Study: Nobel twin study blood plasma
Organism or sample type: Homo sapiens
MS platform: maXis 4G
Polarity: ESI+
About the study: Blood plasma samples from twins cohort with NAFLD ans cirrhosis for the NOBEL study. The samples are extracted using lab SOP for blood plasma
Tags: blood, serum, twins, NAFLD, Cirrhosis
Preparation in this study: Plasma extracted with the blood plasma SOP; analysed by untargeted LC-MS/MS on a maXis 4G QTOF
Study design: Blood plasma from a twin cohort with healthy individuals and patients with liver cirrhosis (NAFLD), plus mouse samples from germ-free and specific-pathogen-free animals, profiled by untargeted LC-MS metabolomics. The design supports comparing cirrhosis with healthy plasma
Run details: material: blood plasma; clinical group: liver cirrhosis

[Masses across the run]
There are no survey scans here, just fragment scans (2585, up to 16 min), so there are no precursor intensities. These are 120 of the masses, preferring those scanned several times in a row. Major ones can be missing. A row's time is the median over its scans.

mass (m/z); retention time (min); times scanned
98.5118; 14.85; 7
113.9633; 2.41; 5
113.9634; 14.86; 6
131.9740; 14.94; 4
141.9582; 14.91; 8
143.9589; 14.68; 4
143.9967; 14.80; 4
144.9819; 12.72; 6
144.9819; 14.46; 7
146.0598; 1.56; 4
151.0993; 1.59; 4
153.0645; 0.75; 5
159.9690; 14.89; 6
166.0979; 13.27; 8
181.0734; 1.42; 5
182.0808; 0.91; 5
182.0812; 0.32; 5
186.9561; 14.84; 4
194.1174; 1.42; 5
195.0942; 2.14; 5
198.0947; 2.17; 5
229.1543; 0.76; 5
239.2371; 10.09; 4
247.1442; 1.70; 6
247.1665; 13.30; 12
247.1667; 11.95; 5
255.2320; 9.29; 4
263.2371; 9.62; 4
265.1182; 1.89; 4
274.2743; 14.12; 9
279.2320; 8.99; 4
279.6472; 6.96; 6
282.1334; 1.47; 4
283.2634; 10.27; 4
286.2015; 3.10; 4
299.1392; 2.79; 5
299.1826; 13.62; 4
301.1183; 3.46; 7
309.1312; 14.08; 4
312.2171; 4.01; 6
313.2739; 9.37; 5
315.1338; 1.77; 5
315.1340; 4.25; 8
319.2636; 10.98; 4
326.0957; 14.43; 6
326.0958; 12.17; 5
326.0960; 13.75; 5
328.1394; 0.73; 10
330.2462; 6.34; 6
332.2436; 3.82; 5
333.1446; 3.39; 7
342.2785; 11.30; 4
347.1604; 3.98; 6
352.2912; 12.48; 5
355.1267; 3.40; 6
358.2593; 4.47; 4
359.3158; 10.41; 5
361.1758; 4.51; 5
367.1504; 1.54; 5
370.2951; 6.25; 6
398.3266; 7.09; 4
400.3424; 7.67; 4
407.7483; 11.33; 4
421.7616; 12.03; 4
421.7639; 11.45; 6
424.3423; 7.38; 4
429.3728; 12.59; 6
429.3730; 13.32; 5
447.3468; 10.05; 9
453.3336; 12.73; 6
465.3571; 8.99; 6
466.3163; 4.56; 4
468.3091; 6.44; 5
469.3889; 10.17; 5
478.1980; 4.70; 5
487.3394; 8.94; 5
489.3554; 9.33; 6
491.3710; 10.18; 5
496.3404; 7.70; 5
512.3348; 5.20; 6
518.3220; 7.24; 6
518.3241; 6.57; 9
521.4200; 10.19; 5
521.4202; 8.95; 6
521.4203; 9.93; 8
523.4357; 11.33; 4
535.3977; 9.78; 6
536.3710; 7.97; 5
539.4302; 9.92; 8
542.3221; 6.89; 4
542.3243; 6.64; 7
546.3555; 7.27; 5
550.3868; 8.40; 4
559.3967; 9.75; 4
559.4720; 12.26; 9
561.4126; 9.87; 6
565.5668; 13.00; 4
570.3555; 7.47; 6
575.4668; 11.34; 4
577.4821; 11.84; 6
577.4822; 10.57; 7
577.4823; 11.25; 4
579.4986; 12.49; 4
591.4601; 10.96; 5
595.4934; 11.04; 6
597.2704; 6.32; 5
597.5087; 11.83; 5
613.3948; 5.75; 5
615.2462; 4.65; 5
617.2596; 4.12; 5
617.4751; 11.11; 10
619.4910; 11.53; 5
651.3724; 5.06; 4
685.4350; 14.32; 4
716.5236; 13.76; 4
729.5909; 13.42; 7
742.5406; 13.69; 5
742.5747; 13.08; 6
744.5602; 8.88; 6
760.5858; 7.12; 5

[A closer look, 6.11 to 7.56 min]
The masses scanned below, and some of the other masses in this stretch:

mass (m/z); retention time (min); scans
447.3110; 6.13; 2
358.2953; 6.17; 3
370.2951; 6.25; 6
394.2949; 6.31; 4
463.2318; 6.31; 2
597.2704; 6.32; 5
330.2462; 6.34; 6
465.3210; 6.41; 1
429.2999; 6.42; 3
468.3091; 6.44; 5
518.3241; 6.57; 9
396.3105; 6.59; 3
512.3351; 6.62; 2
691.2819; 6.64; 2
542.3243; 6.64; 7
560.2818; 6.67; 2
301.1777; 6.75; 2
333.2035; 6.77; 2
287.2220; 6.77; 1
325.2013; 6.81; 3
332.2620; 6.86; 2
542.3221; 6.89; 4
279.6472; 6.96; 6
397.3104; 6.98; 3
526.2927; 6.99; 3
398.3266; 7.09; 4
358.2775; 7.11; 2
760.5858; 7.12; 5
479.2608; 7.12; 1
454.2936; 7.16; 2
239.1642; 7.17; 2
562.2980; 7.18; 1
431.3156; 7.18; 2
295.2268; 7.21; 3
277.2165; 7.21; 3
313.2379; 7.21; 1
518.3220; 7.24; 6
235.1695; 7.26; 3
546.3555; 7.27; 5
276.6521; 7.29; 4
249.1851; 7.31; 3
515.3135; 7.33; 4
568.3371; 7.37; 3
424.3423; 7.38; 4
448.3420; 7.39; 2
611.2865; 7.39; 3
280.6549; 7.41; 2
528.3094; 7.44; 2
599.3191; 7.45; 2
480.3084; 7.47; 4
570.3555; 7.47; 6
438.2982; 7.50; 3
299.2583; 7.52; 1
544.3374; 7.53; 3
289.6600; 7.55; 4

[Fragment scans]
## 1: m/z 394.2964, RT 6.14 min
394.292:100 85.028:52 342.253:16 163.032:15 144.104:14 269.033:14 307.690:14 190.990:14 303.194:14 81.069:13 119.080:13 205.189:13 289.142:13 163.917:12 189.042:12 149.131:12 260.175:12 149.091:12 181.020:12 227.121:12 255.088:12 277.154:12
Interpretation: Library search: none. Formula: undetermined. By mass alone: 81.069 C6H9+.

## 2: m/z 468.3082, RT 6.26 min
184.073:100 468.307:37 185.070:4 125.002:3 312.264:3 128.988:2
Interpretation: The ion is C22H47NO7P+. Estimated probability 0.97. Class: Glycerophospholipids. This scan alone may not settle the call.
Peak formulas, by exact mass:
- 184.073 = C5H15NO4P+
- 468.307 = C22H47NO7P+ precursor

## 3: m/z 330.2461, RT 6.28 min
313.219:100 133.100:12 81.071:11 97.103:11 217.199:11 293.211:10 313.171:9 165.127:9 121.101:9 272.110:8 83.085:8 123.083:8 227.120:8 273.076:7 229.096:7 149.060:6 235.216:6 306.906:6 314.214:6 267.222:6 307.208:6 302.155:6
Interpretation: Best ion formula, uncertain: C18H36NO2S+. Estimated probability 0.57.
Peak formulas, by exact mass:
- 83.085 = C6H11+
- 121.101 = C9H13+
- 165.127 = C11H17O+
- 217.199 = C13H29S+ loss of C5H7NO2
- 313.219 = C18H33O2S+ loss of NH3
- 314.214 = C17H32NO2S+ loss of CH4

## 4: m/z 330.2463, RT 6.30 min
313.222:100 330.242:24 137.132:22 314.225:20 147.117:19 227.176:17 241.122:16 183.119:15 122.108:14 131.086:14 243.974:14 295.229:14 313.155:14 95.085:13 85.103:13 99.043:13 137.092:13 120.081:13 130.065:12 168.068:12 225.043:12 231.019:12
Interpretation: Best ion formula, uncertain: C18H36NO2S+. This scan alone may not settle the call.

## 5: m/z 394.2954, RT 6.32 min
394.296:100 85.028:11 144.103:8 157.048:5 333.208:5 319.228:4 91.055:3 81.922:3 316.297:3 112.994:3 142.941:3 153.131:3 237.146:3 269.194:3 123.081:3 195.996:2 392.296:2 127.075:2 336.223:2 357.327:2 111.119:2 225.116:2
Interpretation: Best ion formula, uncertain: C23H40NO4+.

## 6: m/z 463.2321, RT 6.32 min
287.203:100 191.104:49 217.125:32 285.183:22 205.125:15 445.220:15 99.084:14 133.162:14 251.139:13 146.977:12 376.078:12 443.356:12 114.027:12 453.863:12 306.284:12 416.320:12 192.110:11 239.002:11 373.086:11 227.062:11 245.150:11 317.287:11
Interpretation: Best ion formula, uncertain: C25H35O8+. This scan alone may not settle the call. Some main peaks are unassigned, so the spectrum may be mixed.

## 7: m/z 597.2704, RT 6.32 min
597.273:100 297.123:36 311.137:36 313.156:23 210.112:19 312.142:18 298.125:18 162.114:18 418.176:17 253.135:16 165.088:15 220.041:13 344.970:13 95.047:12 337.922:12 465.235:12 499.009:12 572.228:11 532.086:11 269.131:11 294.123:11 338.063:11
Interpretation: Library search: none. Formula: undetermined.

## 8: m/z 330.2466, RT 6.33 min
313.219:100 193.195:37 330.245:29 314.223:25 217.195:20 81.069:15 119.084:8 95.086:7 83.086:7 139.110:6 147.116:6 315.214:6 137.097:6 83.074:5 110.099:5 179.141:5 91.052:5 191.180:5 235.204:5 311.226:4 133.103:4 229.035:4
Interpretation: Best ion formula, uncertain: C18H36NO2S+. This scan alone may not settle the call. Estimated probability 0.75.
Peak formulas, by exact mass:
- 81.069 = C6H9+
- 83.086 = C6H11+
- 95.086 = C7H11+
- 137.097 = C9H13O+
- 147.116 = C11H15+
- 191.180 = C14H23+
- 193.195 = C14H25+ loss of C4H11NO2S
- 217.195 = C16H25+
- 313.219 = C18H33O2S+ loss of NH3
- 330.245 = C18H36NO2S+ precursor

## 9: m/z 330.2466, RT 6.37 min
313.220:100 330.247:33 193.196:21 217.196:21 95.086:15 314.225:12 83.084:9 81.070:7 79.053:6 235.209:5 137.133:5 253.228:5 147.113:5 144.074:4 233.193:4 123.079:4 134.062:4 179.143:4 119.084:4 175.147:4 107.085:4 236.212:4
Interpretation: Best ion formula, uncertain: C18H36NO2S+. This scan alone may not settle the call. Estimated probability 0.75.
Peak formulas, by exact mass:
- 81.070 = C6H9+
- 95.086 = C7H11+
- 137.133 = C10H17+ loss of C8H19NO2S
- 233.193 = C13H29OS+ loss of C5H7NO
- 313.220 = C18H33O2S+ loss of NH3
- 330.247 = C18H36NO2S+ precursor

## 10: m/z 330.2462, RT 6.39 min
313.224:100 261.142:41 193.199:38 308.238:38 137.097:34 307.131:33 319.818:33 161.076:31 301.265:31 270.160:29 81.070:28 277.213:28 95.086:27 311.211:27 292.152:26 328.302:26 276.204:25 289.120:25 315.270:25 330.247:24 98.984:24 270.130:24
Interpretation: Best ion formula, uncertain: C18H36NO2S+. This scan alone may not settle the call. Some main peaks are unassigned, so the spectrum may be mixed.

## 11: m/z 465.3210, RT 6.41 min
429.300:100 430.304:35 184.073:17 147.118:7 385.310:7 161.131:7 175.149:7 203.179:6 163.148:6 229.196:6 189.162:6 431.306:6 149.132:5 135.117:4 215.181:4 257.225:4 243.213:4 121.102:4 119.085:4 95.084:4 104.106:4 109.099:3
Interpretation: Best ion formula, uncertain: C27H45O6+. This ion alone may not settle the call. Estimated probability 0.90.
Peak formulas, by exact mass:
- 135.117 = C10H15+
- 147.118 = C11H15+
- 149.132 = C11H17+
- 163.148 = C12H19+
- 203.179 = C15H23+
- 385.310 = C26H41O2+ loss of CH4O4
- 429.300 = C27H41O4+ loss of 2 H2O

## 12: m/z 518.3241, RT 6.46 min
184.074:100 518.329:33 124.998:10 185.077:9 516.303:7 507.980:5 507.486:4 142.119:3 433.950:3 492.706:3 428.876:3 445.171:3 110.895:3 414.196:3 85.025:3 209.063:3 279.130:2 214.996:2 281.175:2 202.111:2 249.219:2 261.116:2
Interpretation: A weak lead: LPC 18:3, C26H48NO7P, [M+H]+. This scan alone may not settle the call. Estimated probability 0.54.
Peak formulas, by exact mass:
- 184.074 = C5H15NO4P+
- 518.329 = C26H49NO7P+ precursor

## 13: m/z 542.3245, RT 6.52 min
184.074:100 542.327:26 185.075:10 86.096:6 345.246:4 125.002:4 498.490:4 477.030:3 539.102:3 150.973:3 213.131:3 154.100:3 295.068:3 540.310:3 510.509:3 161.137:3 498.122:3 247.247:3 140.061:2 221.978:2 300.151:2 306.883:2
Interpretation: The ion is C28H49NO7P+. This scan alone may not settle the call.

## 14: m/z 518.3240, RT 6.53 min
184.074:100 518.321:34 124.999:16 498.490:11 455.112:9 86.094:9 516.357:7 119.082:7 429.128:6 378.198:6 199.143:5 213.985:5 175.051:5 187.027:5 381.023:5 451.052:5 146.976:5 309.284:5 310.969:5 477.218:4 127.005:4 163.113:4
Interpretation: Probably LPC 18:3, C26H48NO7P, as [M+H]+. Estimated probability 0.74.
Peak formulas, by exact mass:
- 124.999 = C2H6O4P+
- 175.051 = C7H12O3P+
- 184.074 = C5H15NO4P+
- 518.321 = C26H49NO7P+ precursor

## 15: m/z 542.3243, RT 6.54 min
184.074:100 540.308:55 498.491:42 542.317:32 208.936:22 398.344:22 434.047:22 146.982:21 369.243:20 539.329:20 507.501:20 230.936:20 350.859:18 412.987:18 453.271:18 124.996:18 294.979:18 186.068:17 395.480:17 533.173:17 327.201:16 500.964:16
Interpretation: Best ion formula, uncertain: C28H49NO7P+. Some main peaks are unassigned, so the spectrum may be mixed.

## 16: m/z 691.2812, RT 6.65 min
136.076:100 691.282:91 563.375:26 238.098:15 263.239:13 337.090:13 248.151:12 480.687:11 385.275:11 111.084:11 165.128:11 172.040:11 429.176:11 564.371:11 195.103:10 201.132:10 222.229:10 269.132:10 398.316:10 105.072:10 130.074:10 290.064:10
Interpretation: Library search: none. Formula: undetermined. By mass alone: 136.076 C8H10NO+. Commonly read as 136.076 (tyrosine immonium), though other structures fit.

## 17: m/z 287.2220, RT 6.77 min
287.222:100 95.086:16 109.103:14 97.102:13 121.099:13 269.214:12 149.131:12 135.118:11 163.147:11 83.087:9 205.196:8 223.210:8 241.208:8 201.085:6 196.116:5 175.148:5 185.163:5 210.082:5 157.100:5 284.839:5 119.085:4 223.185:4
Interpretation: Best ion formula, uncertain: C16H31O4+.

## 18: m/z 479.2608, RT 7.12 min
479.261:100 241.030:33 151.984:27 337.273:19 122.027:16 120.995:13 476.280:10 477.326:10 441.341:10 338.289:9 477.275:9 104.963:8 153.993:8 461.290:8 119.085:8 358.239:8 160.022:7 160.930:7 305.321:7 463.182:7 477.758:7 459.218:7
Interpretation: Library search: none. Formula: undetermined.

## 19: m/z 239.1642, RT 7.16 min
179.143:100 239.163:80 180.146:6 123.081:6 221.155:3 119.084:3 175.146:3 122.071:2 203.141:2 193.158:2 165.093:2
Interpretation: The ion is C14H23O3+. This scan alone may not settle the call. Estimated probability 0.96.
Peak formulas, by exact mass:
- 123.081 = C8H11O+ loss of C6H12O2
- 179.143 = C12H19O+ loss of C2H4O2
- 239.163 = C14H23O3+ precursor

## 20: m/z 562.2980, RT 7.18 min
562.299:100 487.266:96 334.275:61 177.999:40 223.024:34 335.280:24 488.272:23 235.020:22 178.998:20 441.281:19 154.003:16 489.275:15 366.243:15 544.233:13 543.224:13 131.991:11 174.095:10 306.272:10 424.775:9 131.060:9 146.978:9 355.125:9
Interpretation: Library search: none. Formula: undetermined. Mass differences fit C2H5NO2 to 487.266. By mass alone: 131.060 C8H7N2+.

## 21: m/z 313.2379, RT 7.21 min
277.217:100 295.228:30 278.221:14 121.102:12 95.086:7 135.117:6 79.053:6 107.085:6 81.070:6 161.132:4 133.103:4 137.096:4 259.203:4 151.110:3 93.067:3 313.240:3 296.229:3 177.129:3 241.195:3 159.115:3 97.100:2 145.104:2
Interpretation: Likely formula C18H32O4 ([M+H]+, ion C18H33O4+). Estimated probability 0.78.
Peak formulas, by exact mass:
- 81.070 = C6H9+
- 95.086 = C7H11+
- 107.085 = C8H11+
- 121.102 = C9H13+ loss of C9H20O4
- 135.117 = C10H15+ loss of C8H18O4
- 161.132 = C12H17+
- 277.217 = C18H29O2+ loss of 2 H2O
- 313.240 = C18H33O4+ precursor

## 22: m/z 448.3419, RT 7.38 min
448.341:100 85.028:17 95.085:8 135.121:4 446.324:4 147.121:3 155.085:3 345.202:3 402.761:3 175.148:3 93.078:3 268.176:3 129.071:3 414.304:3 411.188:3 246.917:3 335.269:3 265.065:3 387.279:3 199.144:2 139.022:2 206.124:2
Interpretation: Best ion formula, uncertain: C27H46NO4+.

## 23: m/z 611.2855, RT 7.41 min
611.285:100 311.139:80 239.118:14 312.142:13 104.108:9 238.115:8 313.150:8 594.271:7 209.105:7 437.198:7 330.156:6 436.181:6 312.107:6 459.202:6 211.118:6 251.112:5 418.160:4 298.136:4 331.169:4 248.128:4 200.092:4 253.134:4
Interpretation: Best ion formula, uncertain: C35H39N4O6+. This scan alone may not settle the call. Estimated probability 0.79.
Chance of each structure for C35H38N4O6 [M+H]+:
- C=CC1=C(C)C(C=c2[nH]c(=Cc3[nH]c(C=C4NC(=O)C(C)=C4C=C)c(C)c3CCC(=O)OC)c(CCC(=O)OC)c2C)=NC1=O, p=0.10
- COc1cc(-c2ccc(N3CCCN(c4ccc(-c5cc(OC)c(C(C)=O)c(OC)c5)cn4)CC3)nc2)cc(OC)c1C(C)=O, p=0.06
- other, p=0.84
Peak formulas, by exact mass:
- 104.108 = C5H14NO+
- 200.092 = C9H14NO4+
- 239.118 = C15H15N2O+
- 248.128 = C14H18NO3+
- 253.134 = C16H17N2O+
- 311.139 = C18H19N2O3+
- 313.150 = C13H21N4O5+
- 331.169 = C23H23O2+
- 459.202 = C26H27N4O4+ loss of C9H12O2
- 611.285 = C35H39N4O6+ precursor

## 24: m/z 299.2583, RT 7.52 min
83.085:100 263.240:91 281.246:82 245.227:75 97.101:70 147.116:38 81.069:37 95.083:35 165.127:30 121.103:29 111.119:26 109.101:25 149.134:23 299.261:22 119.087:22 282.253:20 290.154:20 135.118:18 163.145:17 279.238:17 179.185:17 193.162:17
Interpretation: Best ion formula, uncertain: C18H35O3+. This ion alone may not settle the call.

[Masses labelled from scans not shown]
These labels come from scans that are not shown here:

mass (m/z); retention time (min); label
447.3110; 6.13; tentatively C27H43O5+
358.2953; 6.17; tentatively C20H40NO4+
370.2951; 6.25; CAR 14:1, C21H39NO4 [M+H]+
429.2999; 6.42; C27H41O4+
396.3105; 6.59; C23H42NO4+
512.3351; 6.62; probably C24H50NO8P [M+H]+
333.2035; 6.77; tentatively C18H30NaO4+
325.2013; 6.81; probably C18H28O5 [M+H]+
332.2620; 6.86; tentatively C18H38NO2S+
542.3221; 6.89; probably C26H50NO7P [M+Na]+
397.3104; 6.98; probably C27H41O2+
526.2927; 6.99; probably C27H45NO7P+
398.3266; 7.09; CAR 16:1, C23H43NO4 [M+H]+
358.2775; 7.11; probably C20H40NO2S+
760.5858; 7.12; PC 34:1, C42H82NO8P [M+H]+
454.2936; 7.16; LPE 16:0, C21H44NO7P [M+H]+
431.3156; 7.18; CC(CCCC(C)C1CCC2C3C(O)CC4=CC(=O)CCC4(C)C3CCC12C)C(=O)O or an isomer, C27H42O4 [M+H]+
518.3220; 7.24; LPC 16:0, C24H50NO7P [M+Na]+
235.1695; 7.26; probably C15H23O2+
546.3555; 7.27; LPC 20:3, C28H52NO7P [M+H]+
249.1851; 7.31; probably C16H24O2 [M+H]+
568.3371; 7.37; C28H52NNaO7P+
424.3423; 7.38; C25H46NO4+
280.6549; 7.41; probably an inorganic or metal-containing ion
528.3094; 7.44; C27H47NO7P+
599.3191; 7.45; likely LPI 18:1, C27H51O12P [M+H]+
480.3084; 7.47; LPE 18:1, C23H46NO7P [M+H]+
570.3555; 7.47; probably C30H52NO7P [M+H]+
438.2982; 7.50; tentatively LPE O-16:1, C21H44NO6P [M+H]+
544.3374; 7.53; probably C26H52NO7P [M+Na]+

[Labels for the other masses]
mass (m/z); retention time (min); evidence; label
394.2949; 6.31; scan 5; tentatively C23H40NO4+
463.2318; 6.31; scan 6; tentatively C25H35O8+ (the spectrum may be mixed)
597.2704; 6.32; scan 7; unknown
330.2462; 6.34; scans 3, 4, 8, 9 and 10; tentatively C18H36NO2S+
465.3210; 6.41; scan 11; tentatively C27H45O6+
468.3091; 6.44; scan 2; probably C22H47NO7P+
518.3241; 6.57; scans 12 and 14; likely LPC 18:3, C26H48NO7P [M+H]+
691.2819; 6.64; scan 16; unknown
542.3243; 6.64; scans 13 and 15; probably C28H49NO7P+
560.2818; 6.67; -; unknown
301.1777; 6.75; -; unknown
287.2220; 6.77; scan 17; tentatively C16H31O4+
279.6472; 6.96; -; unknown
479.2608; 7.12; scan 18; unknown
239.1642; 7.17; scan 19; probably C14H23O3+
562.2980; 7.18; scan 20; unknown
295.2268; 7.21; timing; probably [M+H-H2O]+ of the molecule that gives 313.2379 (C18H32O4)
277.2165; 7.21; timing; probably [M+H-2H2O]+ of the molecule that gives 313.2379 (C18H32O4)
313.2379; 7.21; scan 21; probably C18H32O4 [M+H]+
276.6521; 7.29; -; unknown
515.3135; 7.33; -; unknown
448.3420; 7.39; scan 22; tentatively C27H46NO4+
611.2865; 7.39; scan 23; tentatively C35H39N4O6+
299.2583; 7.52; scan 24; tentatively C18H35O3+
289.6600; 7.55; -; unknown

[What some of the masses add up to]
- At 7.21 min, 3 masses probably come from one molecule, C18H32O4: 313.2379 [M+H]+, 295.2268 [M+H-H2O]+ and 277.2165 [M+H-2H2O]+.